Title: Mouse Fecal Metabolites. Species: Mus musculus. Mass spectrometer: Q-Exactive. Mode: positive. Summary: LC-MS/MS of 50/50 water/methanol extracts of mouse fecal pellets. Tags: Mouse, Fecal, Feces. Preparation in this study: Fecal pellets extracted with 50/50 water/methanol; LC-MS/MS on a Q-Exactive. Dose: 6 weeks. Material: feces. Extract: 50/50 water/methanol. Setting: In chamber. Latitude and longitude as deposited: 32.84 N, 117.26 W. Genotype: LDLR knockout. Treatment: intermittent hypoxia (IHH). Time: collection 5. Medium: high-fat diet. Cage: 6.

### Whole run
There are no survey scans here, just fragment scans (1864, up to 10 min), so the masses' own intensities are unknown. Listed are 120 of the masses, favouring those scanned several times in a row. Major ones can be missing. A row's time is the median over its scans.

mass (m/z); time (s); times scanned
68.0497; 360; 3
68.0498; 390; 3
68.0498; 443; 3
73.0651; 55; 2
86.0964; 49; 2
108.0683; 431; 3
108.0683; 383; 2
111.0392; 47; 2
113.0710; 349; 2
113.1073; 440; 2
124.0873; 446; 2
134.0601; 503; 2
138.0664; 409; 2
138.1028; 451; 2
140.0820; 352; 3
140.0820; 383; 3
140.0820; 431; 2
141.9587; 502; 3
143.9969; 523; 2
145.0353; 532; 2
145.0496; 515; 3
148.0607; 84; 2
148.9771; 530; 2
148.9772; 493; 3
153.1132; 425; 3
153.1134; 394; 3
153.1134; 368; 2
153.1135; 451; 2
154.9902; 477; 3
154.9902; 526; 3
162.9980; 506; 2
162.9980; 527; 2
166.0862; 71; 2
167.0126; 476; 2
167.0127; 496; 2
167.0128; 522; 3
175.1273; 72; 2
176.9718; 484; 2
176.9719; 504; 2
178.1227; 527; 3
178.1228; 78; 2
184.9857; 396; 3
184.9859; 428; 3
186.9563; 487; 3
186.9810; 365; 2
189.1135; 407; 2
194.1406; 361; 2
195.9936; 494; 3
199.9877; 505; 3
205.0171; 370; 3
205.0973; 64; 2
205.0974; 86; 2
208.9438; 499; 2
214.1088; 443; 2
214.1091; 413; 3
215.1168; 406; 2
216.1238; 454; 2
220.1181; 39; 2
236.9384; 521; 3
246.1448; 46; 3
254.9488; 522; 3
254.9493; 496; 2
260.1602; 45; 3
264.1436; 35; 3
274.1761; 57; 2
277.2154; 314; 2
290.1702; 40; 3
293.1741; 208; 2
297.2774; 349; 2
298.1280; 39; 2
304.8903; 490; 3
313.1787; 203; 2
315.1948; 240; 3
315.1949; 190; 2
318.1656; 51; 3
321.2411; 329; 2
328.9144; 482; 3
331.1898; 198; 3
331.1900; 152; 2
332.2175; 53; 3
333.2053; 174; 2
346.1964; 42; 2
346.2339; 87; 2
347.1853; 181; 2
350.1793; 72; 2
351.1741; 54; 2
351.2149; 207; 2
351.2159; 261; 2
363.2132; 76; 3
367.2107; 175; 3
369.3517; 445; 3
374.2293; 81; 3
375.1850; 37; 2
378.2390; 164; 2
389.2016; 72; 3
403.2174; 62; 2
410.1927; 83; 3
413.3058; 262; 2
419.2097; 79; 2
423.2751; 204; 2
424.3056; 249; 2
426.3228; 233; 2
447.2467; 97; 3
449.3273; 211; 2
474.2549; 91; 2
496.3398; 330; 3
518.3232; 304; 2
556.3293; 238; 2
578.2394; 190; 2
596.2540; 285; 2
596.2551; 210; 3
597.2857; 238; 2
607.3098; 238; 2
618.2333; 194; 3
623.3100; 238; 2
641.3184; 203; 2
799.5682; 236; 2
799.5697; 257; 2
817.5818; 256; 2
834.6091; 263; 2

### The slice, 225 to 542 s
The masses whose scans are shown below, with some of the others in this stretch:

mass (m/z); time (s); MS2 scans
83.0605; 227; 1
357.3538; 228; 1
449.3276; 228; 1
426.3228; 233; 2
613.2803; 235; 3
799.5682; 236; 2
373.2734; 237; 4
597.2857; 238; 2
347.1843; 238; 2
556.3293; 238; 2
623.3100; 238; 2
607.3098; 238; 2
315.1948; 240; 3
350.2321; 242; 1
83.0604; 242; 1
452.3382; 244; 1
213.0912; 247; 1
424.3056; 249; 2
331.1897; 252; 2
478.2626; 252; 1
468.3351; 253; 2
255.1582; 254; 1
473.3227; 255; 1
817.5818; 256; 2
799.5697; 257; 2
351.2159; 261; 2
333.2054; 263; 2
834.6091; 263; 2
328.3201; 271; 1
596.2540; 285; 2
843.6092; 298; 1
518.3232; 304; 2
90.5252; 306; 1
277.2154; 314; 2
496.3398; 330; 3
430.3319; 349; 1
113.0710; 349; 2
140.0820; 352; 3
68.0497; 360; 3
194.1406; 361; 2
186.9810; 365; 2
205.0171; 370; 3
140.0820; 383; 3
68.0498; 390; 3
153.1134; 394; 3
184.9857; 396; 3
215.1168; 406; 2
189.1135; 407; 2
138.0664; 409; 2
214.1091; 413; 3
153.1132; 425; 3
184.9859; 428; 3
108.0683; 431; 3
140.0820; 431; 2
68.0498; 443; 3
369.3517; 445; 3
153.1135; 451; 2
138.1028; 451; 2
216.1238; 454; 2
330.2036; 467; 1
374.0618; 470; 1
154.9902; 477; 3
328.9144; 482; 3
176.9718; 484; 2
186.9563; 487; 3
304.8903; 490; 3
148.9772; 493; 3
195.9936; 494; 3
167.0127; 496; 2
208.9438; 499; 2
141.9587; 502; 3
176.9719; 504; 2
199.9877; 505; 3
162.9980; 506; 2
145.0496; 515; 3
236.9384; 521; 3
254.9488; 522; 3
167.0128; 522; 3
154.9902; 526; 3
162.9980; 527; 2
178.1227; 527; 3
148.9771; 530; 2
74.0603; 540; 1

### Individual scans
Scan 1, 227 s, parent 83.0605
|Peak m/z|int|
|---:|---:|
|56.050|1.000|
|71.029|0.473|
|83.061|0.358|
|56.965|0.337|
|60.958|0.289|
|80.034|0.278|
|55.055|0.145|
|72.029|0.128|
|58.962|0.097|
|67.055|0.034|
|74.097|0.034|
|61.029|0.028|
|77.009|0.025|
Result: Composition C4H7N2+; not identified further. This scan alone may not settle the call. Some main peaks are unassigned, so the spectrum may be mixed.

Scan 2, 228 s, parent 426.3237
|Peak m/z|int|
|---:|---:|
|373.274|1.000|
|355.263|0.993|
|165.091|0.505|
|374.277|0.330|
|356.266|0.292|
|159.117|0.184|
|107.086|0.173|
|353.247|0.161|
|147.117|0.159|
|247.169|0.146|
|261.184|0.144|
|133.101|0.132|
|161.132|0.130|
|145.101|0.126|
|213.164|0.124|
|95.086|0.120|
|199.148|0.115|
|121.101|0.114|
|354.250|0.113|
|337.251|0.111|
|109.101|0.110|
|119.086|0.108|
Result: Tentatively Muricholic acid, CC(CCC(=O)O)C1CCC2C3C(O)C(O)C4CC(O)CCC4(C)C3CCC12C (C24H40O5, [M+NH4]+). This scan alone may not settle the call.
Structure candidates for C24H40O5 [M+NH4]+, most likely first: 0.68 Muricholic acid, CC(CCC(=O)O)C1CCC2C3C(O)C(O)C4CC(O)CCC4(C)C3CCC12C | 0.04 CC(CCC(=O)O)C1CCC2C3C(O)CC4CC(O)CCC4(C)C3C(O)CC12C | 0.28 none of these
Peak assignments: m/z 373.274 C24H37O3+ loss of 2 H2O + NH3 | m/z 355.263 C24H35O2+ | m/z 337.251 C24H33O+ | m/z 213.164 C16H21+ | m/z 199.148 C15H19+ | m/z 165.091 C10H13O2+ | m/z 161.132 C12H17+ | m/z 159.117 C12H15+ | m/z 147.117 C11H15+ | m/z 145.101 C11H13+ | m/z 133.101 C10H13+ | m/z 121.101 C9H13+ | m/z 119.086 C9H11+ | m/z 109.101 C8H13+ | m/z 107.086 C8H11+ | m/z 95.086 C7H11+

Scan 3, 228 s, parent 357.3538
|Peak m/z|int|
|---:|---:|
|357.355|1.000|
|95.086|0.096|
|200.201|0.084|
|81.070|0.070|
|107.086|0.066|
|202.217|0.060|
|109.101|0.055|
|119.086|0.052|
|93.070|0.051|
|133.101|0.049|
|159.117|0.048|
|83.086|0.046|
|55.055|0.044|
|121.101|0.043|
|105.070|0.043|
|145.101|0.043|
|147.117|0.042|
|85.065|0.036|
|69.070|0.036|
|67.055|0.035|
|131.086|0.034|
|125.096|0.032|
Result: By mass alone: 159.117 C12H15+, 147.117 C11H15+, 145.101 C11H13+, 133.101 C10H13+, 131.086 C10H11+, 121.101 C9H13+, 119.086 C9H11+, 109.101 C8H13+, 107.086 C8H11+, 105.070 C8H9+, 95.086 C7H11+, 93.070 C7H9+, 83.086 C6H11+, 81.070 C6H9+, 69.070 C5H9+, 67.055 C5H7+, 55.055 C4H7+.

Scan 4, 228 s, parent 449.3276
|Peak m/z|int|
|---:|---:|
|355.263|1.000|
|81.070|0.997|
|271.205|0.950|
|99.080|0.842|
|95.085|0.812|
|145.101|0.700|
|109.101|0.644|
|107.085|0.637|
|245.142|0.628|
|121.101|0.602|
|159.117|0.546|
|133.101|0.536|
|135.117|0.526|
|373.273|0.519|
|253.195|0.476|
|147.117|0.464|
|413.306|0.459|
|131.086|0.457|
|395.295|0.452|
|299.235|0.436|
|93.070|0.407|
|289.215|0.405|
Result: Losses from the precursor: 2 H2O to 413.306, 3 H2O to 395.295. By mass alone: 159.117 C12H15+, 147.117 C11H15+, 145.101 C11H13+, 135.117 C10H15+, 133.101 C10H13+, 131.086 C10H11+, 121.101 C9H13+, 109.101 C8H13+, 107.085 C8H11+, 95.085 C7H11+, 93.070 C7H9+, 81.070 C6H9+.

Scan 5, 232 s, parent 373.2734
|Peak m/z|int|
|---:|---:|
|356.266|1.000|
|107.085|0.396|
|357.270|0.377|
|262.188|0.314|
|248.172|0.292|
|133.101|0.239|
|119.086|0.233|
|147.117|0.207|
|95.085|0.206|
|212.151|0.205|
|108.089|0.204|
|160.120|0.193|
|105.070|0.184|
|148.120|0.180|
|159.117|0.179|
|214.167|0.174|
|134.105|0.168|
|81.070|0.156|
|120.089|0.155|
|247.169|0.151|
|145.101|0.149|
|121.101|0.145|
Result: Comes out with scan 2, and together they fit one molecule, C24H40O5, as [M+NH4]+ there and [M+H-2H2O]+ here. That would make the ion C24H37O3+.

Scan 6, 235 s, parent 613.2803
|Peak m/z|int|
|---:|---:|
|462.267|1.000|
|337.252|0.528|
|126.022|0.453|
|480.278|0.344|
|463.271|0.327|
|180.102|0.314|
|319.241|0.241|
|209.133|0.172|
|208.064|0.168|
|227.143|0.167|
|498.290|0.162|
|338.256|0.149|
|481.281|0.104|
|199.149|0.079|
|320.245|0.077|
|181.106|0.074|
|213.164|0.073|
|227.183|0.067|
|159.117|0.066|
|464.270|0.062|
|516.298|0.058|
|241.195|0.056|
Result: Tentatively 3-Sulfocholyltaurine, CC(CCC(=O)NCCS(=O)(=O)O)C1CCC2C3C(O)CC4CC(OS(=O)(=O)O)CCC4(C)C3CC(O)C12C or a related isomer (C26H45NO10S2, [M+NH4]+).
Structure candidates for C26H45NO10S2 [M+NH4]+, most likely first: 0.28 3-Sulfocholyltaurine, CC(CCC(=O)NCCS(=O)(=O)O)C1CCC2C3C(O)CC4CC(OS(=O)(=O)O)CCC4(C)C3CC(O)C12C | 0.14 CC(CCC(=O)NCCS(=O)(=O)O)C1CCC2C3C(OS(=O)(=O)O)CC4CC(O)CCC4(C)C3CC(O)C12C | 0.03 CC(CCC(=O)NCCS(=O)(=O)O)C1CCC2C3C(O)CC4CC(O)CCC4(C)C3CC(OS(=O)(=O)O)C12C (in silico) | 0.55 none of these
Peak assignments: m/z 516.298 C26H46NO7S+ loss of H3NO3S | m/z 498.290 C23H48NO6S2+ | m/z 462.267 C22H40NO9+ | m/z 241.195 C18H25+ | m/z 227.183 C14H27S+ | m/z 227.143 C16H19O+ | m/z 213.164 C16H21+ | m/z 208.064 C7H14NO4S+ | m/z 199.149 C15H19+ | m/z 180.102 C10H14NO2+ | m/z 159.117 C12H15+ | m/z 126.022 C2H8NO3S+

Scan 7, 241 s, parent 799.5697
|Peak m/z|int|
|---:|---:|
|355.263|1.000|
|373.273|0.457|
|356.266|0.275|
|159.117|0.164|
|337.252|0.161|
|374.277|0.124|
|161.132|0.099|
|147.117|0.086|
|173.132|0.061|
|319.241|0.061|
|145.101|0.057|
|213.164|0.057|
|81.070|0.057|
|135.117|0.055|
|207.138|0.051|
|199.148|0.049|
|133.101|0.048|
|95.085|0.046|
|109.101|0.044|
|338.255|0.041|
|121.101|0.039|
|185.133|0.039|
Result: Tentative composition C48H79O9+. This ion alone may not settle the call.
Peak assignments: m/z 373.273 C24H37O3+ | m/z 355.263 C24H35O2+ | m/z 337.252 C24H33O+ | m/z 319.241 C24H31+ | m/z 213.164 C16H21+ | m/z 207.138 C13H19O2+ | m/z 199.148 C15H19+ | m/z 173.132 C13H17+ | m/z 161.132 C12H17+ | m/z 159.117 C12H15+ | m/z 147.117 C11H15+ | m/z 145.101 C11H13+ | m/z 135.117 C10H15+ | m/z 133.101 C10H13+ | m/z 109.101 C8H13+ | m/z 95.085 C7H11+ | m/z 81.070 C6H9+

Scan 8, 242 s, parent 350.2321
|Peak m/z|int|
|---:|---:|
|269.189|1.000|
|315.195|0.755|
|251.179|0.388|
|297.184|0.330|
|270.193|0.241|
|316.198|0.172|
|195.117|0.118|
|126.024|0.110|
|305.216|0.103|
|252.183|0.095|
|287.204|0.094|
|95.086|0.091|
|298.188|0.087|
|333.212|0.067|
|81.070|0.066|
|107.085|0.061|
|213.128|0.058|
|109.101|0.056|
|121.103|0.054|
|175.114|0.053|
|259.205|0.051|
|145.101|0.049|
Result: Tentatively CC(C)(O)c1ccc2c(c1)C(O)CC1C(C)(C(=O)O)CCCC21C or a related isomer (C20H28O4, [M+NH4]+).
Structure candidates for C20H28O4 [M+NH4]+, most likely first: 0.28 CC(C)(O)c1ccc2c(c1)C(O)CC1C(C)(C(=O)O)CCCC21C | 0.12 CC(CO)c1ccc2c(c1)C(O)CC1C(C)(C(=O)O)CCCC21C | 0.05 1beta,7beta-Dihydroxydehydroabietic acid, CC(C)c1ccc2c(c1)C(O)CC1C(C)(C(=O)O)CCC(O)C21C | 0.03 CC(C)(O)c1ccc2c(c1)CCC1C(C)(C(=O)O)CCC(O)C21C | 0.03 CC(O)(CO)c1ccc2c(c1)CCC1C(C)(C(=O)O)CCCC21C | 0.49 none of these
Peak assignments: m/z 315.195 C20H27O3+ loss of H2O + NH3 | m/z 297.184 C20H25O2+ loss of 2 H2O + NH3 | m/z 269.189 C19H25O+ | m/z 259.205 C18H27O+ loss of C2H5NO3 | m/z 251.179 C19H23+ | m/z 145.101 C11H13+ | m/z 109.101 C8H13+ | m/z 107.085 C8H11+ | m/z 95.086 C7H11+ | m/z 81.070 C6H9+

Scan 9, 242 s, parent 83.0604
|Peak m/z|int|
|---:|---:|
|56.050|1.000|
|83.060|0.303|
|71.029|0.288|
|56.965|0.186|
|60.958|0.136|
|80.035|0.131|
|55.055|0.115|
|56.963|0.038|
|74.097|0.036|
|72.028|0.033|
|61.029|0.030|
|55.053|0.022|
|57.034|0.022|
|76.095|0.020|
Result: C4H7N2+; most likely C4H6N2 as [M+H]+. No structure assigned.
Structure candidates for C4H6N2 [M+H]+, most likely first: 0.48 Fomepizole, Cc1cn[nH]c1 | 0.06 4-methylimidazole, Cc1cnc[nH]1 | 0.46 none of these
Peak assignments: m/z 83.060 C4H7N2+ precursor | m/z 56.050 C3H6N+ loss of HCN

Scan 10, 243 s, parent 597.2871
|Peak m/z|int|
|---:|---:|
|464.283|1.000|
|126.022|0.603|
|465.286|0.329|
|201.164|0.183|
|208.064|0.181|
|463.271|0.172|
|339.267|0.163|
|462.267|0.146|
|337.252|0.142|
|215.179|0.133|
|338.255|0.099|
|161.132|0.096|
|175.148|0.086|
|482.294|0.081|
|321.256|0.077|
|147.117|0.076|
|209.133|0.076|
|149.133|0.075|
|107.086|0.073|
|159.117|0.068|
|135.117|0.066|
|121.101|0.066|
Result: Likely Taurochenodeoxycholic acid 3-sulfate, CC(CCC(=O)NCCS(=O)(=O)O)C1CCC2C3C(O)CC4CC(OS(=O)(=O)O)CCC4(C)C3CCC12C or a close isomer (C26H45NO9S2, [M+NH4]+). Class: Steroids and steroid derivatives.
Structure candidates for C26H45NO9S2 [M+NH4]+, most likely first: 0.38 Taurochenodeoxycholic acid 3-sulfate, CC(CCC(=O)NCCS(=O)(=O)O)C1CCC2C3C(O)CC4CC(OS(=O)(=O)O)CCC4(C)C3CCC12C | 0.12 Taurochenodeoxycholic acid 7-sulfate, CC(CCC(=O)NCCS(=O)(=O)O)C1CCC2C3C(OS(=O)(=O)O)CC4CC(O)CCC4(C)C3CCC12C | 0.09 taurodeoxycholic acid 3-sulfate, CC(CCC(=O)NCCS(=O)(=O)O)C1CCC2C3CCC4CC(OS(=O)(=O)O)CCC4(C)C3CC(O)C12C | 0.41 none of these
Peak assignments: m/z 464.283 C22H42NO9+ | m/z 463.271 C23H43O7S+ | m/z 462.267 C22H40NO9+ | m/z 339.267 C24H35O+ | m/z 338.255 C16H36NO6+ | m/z 215.179 C16H23+ | m/z 208.064 C7H14NO4S+ | m/z 201.164 C15H21+ | m/z 175.148 C13H19+ | m/z 161.132 C12H17+ | m/z 159.117 C12H15+ | m/z 149.133 C11H17+ | m/z 147.117 C11H15+ | m/z 135.117 C10H15+ | m/z 126.022 C2H8NO3S+ | m/z 121.101 C9H13+ | m/z 107.086 C8H11+

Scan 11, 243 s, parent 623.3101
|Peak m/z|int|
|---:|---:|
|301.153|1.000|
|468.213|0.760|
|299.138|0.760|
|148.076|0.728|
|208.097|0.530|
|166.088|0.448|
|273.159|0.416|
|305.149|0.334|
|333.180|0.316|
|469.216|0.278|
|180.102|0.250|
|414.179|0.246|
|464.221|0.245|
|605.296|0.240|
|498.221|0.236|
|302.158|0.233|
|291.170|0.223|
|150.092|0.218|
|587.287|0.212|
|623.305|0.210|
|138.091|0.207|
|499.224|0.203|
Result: C33H43N4O8+; most likely C33H42N4O8 as [M+H]+. No structure assigned.
Peak assignments: m/z 623.305 C33H43N4O8+ precursor | m/z 605.296 C33H41N4O7+ loss of H2O | m/z 587.287 C33H39N4O6+ loss of 2 H2O | m/z 499.224 C30H31N2O5+ | m/z 498.221 C26H32N3O7+ | m/z 468.213 C25H30N3O6+ | m/z 414.179 C25H24N3O3+ | m/z 333.180 C18H25N2O4+ | m/z 305.149 C16H21N2O4+ | m/z 301.153 C17H21N2O3+ | m/z 299.138 C17H19N2O3+ | m/z 291.170 C16H23N2O3+ | m/z 273.159 C16H21N2O2+ | m/z 208.097 C11H14NO3+ | m/z 180.102 C10H14NO2+ | m/z 150.092 C9H12NO+ | m/z 148.076 C9H10NO+ | m/z 138.091 C8H12NO+

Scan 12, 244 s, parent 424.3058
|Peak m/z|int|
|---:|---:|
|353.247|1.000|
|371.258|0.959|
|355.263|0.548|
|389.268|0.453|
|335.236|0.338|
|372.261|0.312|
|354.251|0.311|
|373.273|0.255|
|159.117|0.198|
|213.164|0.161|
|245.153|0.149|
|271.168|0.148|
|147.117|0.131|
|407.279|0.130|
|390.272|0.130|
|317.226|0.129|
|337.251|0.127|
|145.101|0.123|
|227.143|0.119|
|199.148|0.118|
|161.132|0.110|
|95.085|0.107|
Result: Likely 3-alpha-7-beta-12-keto, CC(CCC(=O)O)C1CCC2C3C(O)CC4CC(O)CCC4(C)C3CC(=O)C12C or a close isomer (C24H38O5, [M+NH4]+).
Structure candidates for C24H38O5 [M+NH4]+, most likely first: 0.47 3-alpha-7-beta-12-keto, CC(CCC(=O)O)C1CCC2C3C(O)CC4CC(O)CCC4(C)C3CC(=O)C12C | 0.06 CC(CCC(=O)O)C1CCC2C3C(=O)CC4CC(O)CCC4(C)C3C(O)CC12C | 0.05 CC(CCC(=O)O)C1CCC2C3CCC4CC(O)CC(=O)C4(C)C3CC(O)C12C | 0.04 CC(CCC(=O)O)C1CCC2C3C(=O)C(O)C4CC(O)CCC4(C)C3CCC12C | 0.03 CC(CCC(=O)O)C1CCC2C3OC(=O)CC4CC(O)CCC4(C)C3CCC12C | 0.35 none of these
Peak assignments: m/z 407.279 C24H39O5+ loss of NH3 | m/z 389.268 C24H37O4+ loss of H2O + NH3 | m/z 371.258 C24H35O3+ loss of 2 H2O + NH3 | m/z 353.247 C24H33O2+ | m/z 335.236 C24H31O+ | m/z 227.143 C16H19O+ | m/z 213.164 C16H21+ | m/z 199.148 C15H19+ | m/z 161.132 C12H17+ | m/z 159.117 C12H15+ | m/z 147.117 C11H15+ | m/z 145.101 C11H13+ | m/z 95.085 C7H11+

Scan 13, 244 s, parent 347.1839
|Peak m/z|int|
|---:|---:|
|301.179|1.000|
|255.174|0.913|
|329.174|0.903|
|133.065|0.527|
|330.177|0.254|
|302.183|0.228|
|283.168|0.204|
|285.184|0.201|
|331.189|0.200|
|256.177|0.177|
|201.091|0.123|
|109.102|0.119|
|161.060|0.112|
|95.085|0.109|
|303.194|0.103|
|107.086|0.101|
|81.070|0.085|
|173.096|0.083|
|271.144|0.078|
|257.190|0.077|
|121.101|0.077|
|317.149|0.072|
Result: Composition C20H27O5+; not identified further.
Peak assignments: m/z 329.174 C20H25O4+ loss of H2O | m/z 303.194 C19H27O3+ loss of CO2 | m/z 301.179 C19H25O3+ loss of CH2O2 | m/z 285.184 C19H25O2+ loss of CH2O3 | m/z 283.168 C19H23O2+ loss of CH2O2 + H2O | m/z 257.190 C18H25O+ loss of C2H2O4 | m/z 255.174 C18H23O+ loss of C2H4O4 | m/z 201.091 C13H13O2+ | m/z 173.096 C12H13O+ | m/z 161.060 C10H9O2+ | m/z 133.065 C9H9O+ | m/z 121.101 C9H13+ | m/z 107.086 C8H11+ | m/z 95.085 C7H11+ | m/z 81.070 C6H9+

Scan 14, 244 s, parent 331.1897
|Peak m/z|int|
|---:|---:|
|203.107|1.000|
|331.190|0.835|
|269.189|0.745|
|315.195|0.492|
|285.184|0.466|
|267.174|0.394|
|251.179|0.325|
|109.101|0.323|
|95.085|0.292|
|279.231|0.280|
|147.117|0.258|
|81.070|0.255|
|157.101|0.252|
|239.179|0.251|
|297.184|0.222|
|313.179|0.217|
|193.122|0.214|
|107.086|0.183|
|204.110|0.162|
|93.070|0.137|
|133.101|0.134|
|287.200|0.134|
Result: Composition C20H27O4+; not identified further.
Peak assignments: m/z 331.190 C20H27O4+ precursor | m/z 313.179 C20H25O3+ loss of H2O | m/z 287.200 C19H27O2+ loss of CO2 | m/z 285.184 C19H25O2+ loss of CH2O2 | m/z 269.189 C19H25O+ loss of CH2O3 | m/z 267.174 C19H23O+ loss of CH2O2 + H2O | m/z 251.179 C19H23+ loss of CH4O4 | m/z 239.179 C18H23+ loss of C2H4O4 | m/z 203.107 C13H15O2+ | m/z 193.122 C12H17O2+ | m/z 157.101 C12H13+ | m/z 147.117 C11H15+ | m/z 133.101 C10H13+ | m/z 109.101 C8H13+ | m/z 107.086 C8H11+ | m/z 95.085 C7H11+ | m/z 93.070 C7H9+ | m/z 81.070 C6H9+

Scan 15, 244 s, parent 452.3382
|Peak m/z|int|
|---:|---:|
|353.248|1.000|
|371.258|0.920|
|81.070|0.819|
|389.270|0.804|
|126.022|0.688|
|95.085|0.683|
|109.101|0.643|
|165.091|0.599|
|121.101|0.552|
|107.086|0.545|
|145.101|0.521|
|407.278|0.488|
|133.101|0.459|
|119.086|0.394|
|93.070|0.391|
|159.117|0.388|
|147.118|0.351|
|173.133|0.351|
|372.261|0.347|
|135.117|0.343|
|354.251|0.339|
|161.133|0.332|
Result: Composition C26H46NO5+; not identified further.
Peak assignments: m/z 407.278 C24H39O5+ loss of C2H7N | m/z 389.270 C24H37O4+ | m/z 371.258 C24H35O3+ | m/z 353.248 C24H33O2+ | m/z 173.133 C13H17+ | m/z 165.091 C10H13O2+ | m/z 161.133 C12H17+ | m/z 159.117 C12H15+ | m/z 147.118 C11H15+ | m/z 145.101 C11H13+ | m/z 135.117 C10H15+ | m/z 133.101 C10H13+ | m/z 121.101 C9H13+ | m/z 119.086 C9H11+ | m/z 109.101 C8H13+ | m/z 107.086 C8H11+ | m/z 95.085 C7H11+ | m/z 93.070 C7H9+ | m/z 81.070 C6H9+

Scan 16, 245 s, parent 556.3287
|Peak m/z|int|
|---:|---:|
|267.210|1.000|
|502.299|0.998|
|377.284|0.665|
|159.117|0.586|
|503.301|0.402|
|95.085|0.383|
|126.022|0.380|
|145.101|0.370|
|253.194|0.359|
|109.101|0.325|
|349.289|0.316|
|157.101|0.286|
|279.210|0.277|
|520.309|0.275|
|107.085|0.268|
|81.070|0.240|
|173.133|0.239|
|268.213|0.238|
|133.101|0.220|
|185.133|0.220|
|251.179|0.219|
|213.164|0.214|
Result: C29H50NO7S+; most likely C29H49NO7S as [M+H]+. No structure assigned. Class: Steroids and steroid derivatives.
Peak assignments: m/z 520.309 C29H46NO5S+ loss of 2 H2O | m/z 502.299 C29H44NO4S+ loss of 3 H2O | m/z 377.284 C27H37O+ | m/z 349.289 C26H37+ | m/z 279.210 C21H27+ | m/z 267.210 C20H27+ | m/z 253.194 C19H25+ | m/z 251.179 C19H23+ | m/z 213.164 C16H21+ | m/z 185.133 C14H17+ | m/z 173.133 C13H17+ | m/z 159.117 C12H15+ | m/z 157.101 C12H13+ | m/z 145.101 C11H13+ | m/z 133.101 C10H13+ | m/z 126.022 C2H8NO3S+ | m/z 109.101 C8H13+ | m/z 107.085 C8H11+ | m/z 95.085 C7H11+ | m/z 81.070 C6H9+

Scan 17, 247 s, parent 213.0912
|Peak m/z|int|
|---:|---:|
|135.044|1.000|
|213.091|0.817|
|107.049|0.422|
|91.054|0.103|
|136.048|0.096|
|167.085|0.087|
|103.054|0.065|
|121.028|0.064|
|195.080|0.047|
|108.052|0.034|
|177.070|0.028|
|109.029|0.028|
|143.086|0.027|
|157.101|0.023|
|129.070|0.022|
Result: Composition C14H13O2+; not identified further.
Peak assignments: m/z 213.091 C14H13O2+ precursor | m/z 195.080 C14H11O+ loss of H2O | m/z 167.085 C13H11+ loss of CH2O2 | m/z 135.044 C8H7O2+ loss of C6H6 | m/z 121.028 C7H5O2+ loss of C7H8 | m/z 107.049 C7H7O+ | m/z 103.054 C8H7+ | m/z 91.054 C7H7+

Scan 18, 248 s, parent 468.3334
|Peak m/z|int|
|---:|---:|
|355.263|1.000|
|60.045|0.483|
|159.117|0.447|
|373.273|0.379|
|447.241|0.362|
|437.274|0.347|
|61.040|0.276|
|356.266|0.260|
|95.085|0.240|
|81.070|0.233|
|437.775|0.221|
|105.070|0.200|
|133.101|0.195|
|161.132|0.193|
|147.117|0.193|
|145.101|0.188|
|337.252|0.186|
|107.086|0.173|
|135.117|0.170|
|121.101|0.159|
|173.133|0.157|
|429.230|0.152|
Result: Composition C26H46NO6+; not identified further. Class: Steroids and steroid derivatives.
Peak assignments: m/z 373.273 C24H37O3+ | m/z 355.263 C24H35O2+ | m/z 337.252 C24H33O+ | m/z 173.133 C13H17+ | m/z 161.132 C12H17+ | m/z 159.117 C12H15+ | m/z 147.117 C11H15+ | m/z 145.101 C11H13+ | m/z 135.117 C10H15+ | m/z 133.101 C10H13+ | m/z 121.101 C9H13+ | m/z 107.086 C8H11+ | m/z 105.070 C8H9+ | m/z 95.085 C7H11+ | m/z 81.070 C6H9+

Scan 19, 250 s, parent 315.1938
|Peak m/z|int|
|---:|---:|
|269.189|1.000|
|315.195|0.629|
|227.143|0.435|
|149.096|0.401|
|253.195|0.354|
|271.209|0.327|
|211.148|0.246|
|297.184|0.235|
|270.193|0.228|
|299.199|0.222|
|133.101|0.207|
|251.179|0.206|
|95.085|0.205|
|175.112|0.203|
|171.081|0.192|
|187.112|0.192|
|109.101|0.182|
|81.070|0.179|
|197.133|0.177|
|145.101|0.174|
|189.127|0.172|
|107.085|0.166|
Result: Elutes with scan 8, and the two masses fit one molecule, C20H28O4, as [M+NH4]+ there and [M+H-H2O]+ here. That would make the ion C20H27O3+.
Structure candidates for C20H26O3 [M+H]+, most likely first: 0.06 CC(C)c1ccc2c(c1)C(=O)CC1C(C)(C(=O)O)CCCC21C | 0.04 12-Oxograndiflorenic acid, C=C1CC23CCC4C(C)(C(=O)O)CCCC4(C)C2=CC(=O)C1C3 | 0.90 none of these
Peak assignments: m/z 315.195 C20H27O3+ precursor | m/z 297.184 C20H25O2+ loss of H2O | m/z 269.189 C19H25O+ loss of CH2O2 | m/z 253.195 C19H25+ loss of CH2O3 | m/z 251.179 C19H23+ loss of CH2O2 + H2O | m/z 227.143 C16H19O+ loss of C4H8O2 | m/z 211.148 C16H19+ | m/z 197.133 C15H17+ | m/z 189.127 C13H17O+ | m/z 187.112 C13H15O+ | m/z 175.112 C12H15O+ | m/z 171.081 C12H11O+ | m/z 149.096 C10H13O+ | m/z 145.101 C11H13+ | m/z 133.101 C10H13+ | m/z 109.101 C8H13+ | m/z 107.085 C8H11+ | m/z 95.085 C7H11+ | m/z 81.070 C6H9+

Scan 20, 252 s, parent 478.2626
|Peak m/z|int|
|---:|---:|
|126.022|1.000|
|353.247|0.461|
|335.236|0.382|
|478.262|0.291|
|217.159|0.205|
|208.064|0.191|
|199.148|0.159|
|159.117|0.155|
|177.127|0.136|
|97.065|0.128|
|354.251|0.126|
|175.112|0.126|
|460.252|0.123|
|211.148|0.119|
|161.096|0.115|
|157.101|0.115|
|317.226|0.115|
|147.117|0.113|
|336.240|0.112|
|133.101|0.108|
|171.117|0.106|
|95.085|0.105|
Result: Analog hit: taurohyocholic acid | CC(CCC(=O)NCCS(=O)(=O)O)C1CCC2C3C(O)C(O)C4CC(O)CCC4(C)C3CCC12C | [M+H-2H2O]+ | delta -2.0157 | -H2. That gives C26H40NO5S+. Treat the relationship as a lead only.
Peak assignments: m/z 478.262 C26H40NO5S+ precursor | m/z 460.252 C26H38NO4S+ loss of H2O | m/z 353.247 C24H33O2+ | m/z 335.236 C24H31O+ | m/z 317.226 C24H29+ | m/z 211.148 C16H19+ | m/z 208.064 C7H14NO4S+ | m/z 199.148 C15H19+ | m/z 177.127 C12H17O+ | m/z 175.112 C12H15O+ | m/z 171.117 C13H15+ | m/z 161.096 C11H13O+ | m/z 159.117 C12H15+ | m/z 157.101 C12H13+ | m/z 147.117 C11H15+ | m/z 133.101 C10H13+ | m/z 126.022 C2H8NO3S+ | m/z 95.085 C7H11+

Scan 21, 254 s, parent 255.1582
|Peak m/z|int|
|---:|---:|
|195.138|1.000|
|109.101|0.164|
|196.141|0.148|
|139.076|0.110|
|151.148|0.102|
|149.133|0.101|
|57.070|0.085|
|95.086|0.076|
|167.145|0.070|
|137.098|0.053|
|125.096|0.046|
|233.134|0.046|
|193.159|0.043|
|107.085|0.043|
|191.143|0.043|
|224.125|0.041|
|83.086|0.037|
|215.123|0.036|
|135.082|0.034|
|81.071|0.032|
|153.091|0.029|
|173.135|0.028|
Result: Composition C14H23O4+; not identified further.
Peak assignments: m/z 195.138 C12H19O2+ loss of C2H4O2 | m/z 193.159 C13H21O+ loss of CH2O3 | m/z 191.143 C13H19O+ loss of CH2O2 + H2O | m/z 151.148 C11H19+ | m/z 149.133 C11H17+ | m/z 139.076 C8H11O2+ | m/z 125.096 C8H13O+ | m/z 109.101 C8H13+ | m/z 107.085 C8H11+ | m/z 95.086 C7H11+ | m/z 57.070 C4H9+

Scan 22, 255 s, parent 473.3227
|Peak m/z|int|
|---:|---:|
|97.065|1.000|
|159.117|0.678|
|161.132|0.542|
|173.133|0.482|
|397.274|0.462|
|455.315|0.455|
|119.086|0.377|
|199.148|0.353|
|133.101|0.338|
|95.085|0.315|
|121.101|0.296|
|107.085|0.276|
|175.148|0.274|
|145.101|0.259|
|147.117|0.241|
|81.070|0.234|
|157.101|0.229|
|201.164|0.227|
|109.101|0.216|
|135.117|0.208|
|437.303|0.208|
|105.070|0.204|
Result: Composition C29H45O5+; not identified further.
Peak assignments: m/z 455.315 C29H43O4+ loss of H2O | m/z 437.303 C29H41O3+ loss of 2 H2O | m/z 397.274 C26H37O3+ loss of C3H8O2 | m/z 201.164 C15H21+ | m/z 199.148 C15H19+ | m/z 175.148 C13H19+ | m/z 173.133 C13H17+ | m/z 161.132 C12H17+ | m/z 159.117 C12H15+ | m/z 157.101 C12H13+ | m/z 147.117 C11H15+ | m/z 145.101 C11H13+ | m/z 135.117 C10H15+ | m/z 133.101 C10H13+ | m/z 121.101 C9H13+ | m/z 119.086 C9H11+ | m/z 109.101 C8H13+ | m/z 107.085 C8H11+ | m/z 105.070 C8H9+ | m/z 97.065 C6H9O+ | m/z 95.085 C7H11+ | m/z 81.070 C6H9+

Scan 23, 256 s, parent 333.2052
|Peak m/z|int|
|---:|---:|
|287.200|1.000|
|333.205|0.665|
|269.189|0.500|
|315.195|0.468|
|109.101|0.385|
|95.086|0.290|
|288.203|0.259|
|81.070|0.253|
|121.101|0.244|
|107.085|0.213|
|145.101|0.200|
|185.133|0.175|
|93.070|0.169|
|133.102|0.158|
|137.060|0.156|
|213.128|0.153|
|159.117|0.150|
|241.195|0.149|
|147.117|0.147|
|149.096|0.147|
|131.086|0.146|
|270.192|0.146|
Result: C20H29O4+; most likely C20H28O4 as [M+H]+. No structure assigned.
Peak assignments: m/z 333.205 C20H29O4+ precursor | m/z 315.195 C20H27O3+ loss of H2O | m/z 287.200 C19H27O2+ loss of CH2O2 | m/z 269.189 C19H25O+ loss of CH2O2 + H2O | m/z 241.195 C18H25+ loss of C2H4O4 | m/z 213.128 C15H17O+ | m/z 185.133 C14H17+ | m/z 159.117 C12H15+ | m/z 149.096 C10H13O+ | m/z 147.117 C11H15+ | m/z 145.101 C11H13+ | m/z 137.060 C8H9O2+ | m/z 133.102 C10H13+ | m/z 131.086 C10H11+ | m/z 121.101 C9H13+ | m/z 109.101 C8H13+ | m/z 107.085 C8H11+ | m/z 95.086 C7H11+ | m/z 93.070 C7H9+ | m/z 81.070 C6H9+

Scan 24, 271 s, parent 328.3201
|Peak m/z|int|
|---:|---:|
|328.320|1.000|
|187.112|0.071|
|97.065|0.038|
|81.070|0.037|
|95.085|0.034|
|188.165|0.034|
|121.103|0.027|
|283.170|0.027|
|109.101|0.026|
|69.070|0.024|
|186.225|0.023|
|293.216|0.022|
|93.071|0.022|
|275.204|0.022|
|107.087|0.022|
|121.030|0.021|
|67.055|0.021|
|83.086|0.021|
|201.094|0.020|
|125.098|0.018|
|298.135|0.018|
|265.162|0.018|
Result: By mass alone: 109.101 C8H13+, 107.087 C8H11+, 95.085 C7H11+, 93.071 C7H9+, 83.086 C6H11+, 81.070 C6H9+, 69.070 C5H9+, 67.055 C5H7+.

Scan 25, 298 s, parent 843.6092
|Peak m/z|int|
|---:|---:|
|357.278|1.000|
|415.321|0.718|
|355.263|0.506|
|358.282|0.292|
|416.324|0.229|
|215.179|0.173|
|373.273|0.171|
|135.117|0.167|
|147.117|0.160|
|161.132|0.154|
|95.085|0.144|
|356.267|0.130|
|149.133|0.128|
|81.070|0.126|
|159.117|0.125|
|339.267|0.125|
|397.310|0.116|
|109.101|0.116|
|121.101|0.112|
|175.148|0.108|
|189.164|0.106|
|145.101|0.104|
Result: By mass alone: 161.132 C12H17+, 159.117 C12H15+, 149.133 C11H17+, 147.117 C11H15+, 145.101 C11H13+, 135.117 C10H15+, 121.101 C9H13+, 109.101 C8H13+, 95.085 C7H11+, 81.070 C6H9+.

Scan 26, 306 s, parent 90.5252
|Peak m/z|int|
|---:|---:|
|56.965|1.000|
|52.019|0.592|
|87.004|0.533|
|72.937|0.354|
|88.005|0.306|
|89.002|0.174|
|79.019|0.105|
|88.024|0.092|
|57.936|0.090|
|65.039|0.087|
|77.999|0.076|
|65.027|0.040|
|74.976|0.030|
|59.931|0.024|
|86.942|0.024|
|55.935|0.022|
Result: No confident match or formula.

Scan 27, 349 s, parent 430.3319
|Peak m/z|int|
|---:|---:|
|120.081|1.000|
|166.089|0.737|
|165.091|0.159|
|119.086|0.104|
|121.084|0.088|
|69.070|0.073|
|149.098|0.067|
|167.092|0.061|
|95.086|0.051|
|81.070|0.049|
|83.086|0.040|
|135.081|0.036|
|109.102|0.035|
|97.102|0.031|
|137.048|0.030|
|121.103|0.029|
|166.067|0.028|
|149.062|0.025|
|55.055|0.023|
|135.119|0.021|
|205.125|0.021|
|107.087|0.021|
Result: Tentatively the lipid FA 18:1 amide of phenylalanine (C27H43NO3, [M+H]+).
Peak assignments: m/z 165.091 C10H13O2+ | m/z 120.081 C8H10N+ | m/z 119.086 C9H11+ | m/z 95.086 C7H11+ | m/z 83.086 C6H11+ | m/z 81.070 C6H9+ | m/z 69.070 C5H9+

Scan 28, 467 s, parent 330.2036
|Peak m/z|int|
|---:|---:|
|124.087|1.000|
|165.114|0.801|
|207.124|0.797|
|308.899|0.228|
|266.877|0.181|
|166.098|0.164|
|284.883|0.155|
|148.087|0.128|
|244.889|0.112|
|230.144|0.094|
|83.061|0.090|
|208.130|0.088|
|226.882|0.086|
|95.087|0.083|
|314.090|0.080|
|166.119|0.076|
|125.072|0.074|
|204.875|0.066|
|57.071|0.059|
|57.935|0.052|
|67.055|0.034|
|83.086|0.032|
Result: By mass alone: 95.087 C7H11+, 83.061 C4H7N2+, 57.071 C4H9+. Candidate ion formulas, none certain: C16H24N7O+ 0.46.

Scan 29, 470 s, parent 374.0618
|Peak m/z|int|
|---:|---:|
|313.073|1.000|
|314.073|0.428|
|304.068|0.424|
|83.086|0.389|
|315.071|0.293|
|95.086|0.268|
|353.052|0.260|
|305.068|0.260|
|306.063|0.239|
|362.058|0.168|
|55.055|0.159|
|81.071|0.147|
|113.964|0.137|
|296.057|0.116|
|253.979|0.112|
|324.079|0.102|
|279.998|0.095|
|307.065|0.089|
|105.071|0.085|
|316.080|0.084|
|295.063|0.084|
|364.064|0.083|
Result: By mass alone: 105.071 C8H9+, 95.086 C7H11+, 83.086 C6H11+, 81.071 C6H9+, 55.055 C4H7+.

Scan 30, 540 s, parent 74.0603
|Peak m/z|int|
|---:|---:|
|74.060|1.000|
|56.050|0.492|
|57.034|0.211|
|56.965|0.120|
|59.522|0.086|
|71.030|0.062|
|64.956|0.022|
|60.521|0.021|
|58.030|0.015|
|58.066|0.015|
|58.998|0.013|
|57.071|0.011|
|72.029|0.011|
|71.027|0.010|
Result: C3H8NO+; most likely C3H7NO as [M+H]+. No structure assigned.
Structure candidates for C3H7NO [M+H]+, most likely first: 0.25 Aminoacetone, CC(=O)CN | 0.04 Propanamide, CCC(N)=O | 0.03 3-Aminopropanal, NCCC=O | 0.68 none of these
Peak assignments: m/z 74.060 C3H8NO+ precursor | m/z 57.034 C3H5O+ loss of NH3 | m/z 56.050 C3H6N+ loss of H2O

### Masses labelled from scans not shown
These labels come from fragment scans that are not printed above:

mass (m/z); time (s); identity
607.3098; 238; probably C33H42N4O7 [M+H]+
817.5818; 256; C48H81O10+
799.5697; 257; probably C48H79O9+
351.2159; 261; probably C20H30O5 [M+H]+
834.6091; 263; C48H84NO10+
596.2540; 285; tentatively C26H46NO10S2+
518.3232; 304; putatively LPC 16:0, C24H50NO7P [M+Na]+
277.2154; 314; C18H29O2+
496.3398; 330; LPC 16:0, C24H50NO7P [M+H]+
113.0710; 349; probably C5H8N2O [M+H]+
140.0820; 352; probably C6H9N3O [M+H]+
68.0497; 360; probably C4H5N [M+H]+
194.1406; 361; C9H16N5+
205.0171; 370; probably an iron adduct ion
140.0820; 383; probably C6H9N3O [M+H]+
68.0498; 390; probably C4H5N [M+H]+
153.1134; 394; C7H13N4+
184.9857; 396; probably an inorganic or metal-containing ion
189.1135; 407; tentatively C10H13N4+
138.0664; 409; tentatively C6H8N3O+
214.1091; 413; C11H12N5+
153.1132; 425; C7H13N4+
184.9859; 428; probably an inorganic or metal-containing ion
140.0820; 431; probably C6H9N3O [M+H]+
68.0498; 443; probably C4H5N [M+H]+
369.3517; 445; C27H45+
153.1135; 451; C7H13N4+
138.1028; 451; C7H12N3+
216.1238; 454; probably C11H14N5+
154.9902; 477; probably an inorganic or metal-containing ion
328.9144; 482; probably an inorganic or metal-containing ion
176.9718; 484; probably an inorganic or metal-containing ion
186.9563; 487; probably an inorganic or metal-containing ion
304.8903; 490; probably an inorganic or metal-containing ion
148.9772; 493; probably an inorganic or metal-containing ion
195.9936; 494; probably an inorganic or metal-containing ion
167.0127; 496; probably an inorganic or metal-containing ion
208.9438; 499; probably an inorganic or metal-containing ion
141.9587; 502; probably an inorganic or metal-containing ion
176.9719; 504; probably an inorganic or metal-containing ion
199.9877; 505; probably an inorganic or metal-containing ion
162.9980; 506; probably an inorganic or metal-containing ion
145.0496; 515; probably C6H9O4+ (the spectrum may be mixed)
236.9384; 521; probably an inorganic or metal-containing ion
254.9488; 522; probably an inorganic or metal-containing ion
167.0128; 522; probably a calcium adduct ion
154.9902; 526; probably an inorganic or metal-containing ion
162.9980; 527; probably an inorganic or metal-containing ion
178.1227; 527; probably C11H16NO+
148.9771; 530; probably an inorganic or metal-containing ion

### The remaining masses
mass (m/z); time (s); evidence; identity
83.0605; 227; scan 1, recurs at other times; probably C4H7N2+ (the spectrum may be mixed) (perhaps background, or a peak's tail)
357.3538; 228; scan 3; no label
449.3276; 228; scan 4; no label
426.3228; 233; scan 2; tentatively Muricholic acid, C24H40O5 [M+NH4]+
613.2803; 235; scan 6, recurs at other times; tentatively 3-Sulfocholyltaurine or an isomer, C26H45NO10S2 [M+NH4]+ (perhaps background, or a peak's tail)
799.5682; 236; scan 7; tentatively C48H79O9+
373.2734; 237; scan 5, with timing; probably [M+H-2H2O]+ of the molecule that gives 426.3228 (tentatively Muricholic acid)
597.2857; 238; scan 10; likely Taurochenodeoxycholic acid 3-sulfate or an isomer, C26H45NO9S2 [M+NH4]+
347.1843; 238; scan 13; C20H27O5+
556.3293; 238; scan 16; probably C29H49NO7S [M+H]+
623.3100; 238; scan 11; probably C33H42N4O8 [M+H]+
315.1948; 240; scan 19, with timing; probably [M+H-H2O]+ of the molecule that gives 350.2321 (C20H28O4)
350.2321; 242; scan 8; tentatively CC(C)(O)c1ccc2c(c1)C(O)CC1C(C)(C(=O)O)CCCC21C or an isomer, C20H28O4 [M+NH4]+
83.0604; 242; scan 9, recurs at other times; probably C4H6N2 [M+H]+ (perhaps background, or a peak's tail)
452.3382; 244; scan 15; C26H46NO5+
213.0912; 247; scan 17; C14H13O2+
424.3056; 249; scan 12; likely 3-alpha-7-beta-12-keto or an isomer, C24H38O5 [M+NH4]+
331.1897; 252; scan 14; C20H27O4+
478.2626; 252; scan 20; C26H40NO5S+
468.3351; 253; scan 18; C26H46NO6+
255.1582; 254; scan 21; C14H23O4+
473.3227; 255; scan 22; C29H45O5+
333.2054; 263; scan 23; probably C20H28O4 [M+H]+
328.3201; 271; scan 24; no label
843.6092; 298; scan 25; no label
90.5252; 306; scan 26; no label
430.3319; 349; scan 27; tentatively FA 18:1 amide of phenylalanine, C27H43NO3 [M+H]+
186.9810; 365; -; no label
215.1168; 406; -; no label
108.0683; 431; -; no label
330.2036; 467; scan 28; no label
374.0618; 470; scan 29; no label
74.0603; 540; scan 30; probably C3H7NO [M+H]+

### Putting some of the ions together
- At 233 s, 2 masses probably come from one molecule, tentatively Muricholic acid (C24H40O5): 426.3228 [M+NH4]+ and 373.2734 [M+H-2H2O]+.
- At 242 s, 2 masses probably come from one molecule, tentatively CC(C)(O)c1ccc2c(c1)C(O)CC1C(C)(C(=O)O)CCCC21C or an isomer (C20H28O4): 350.2321 [M+NH4]+ and 315.1948 [M+H-H2O]+.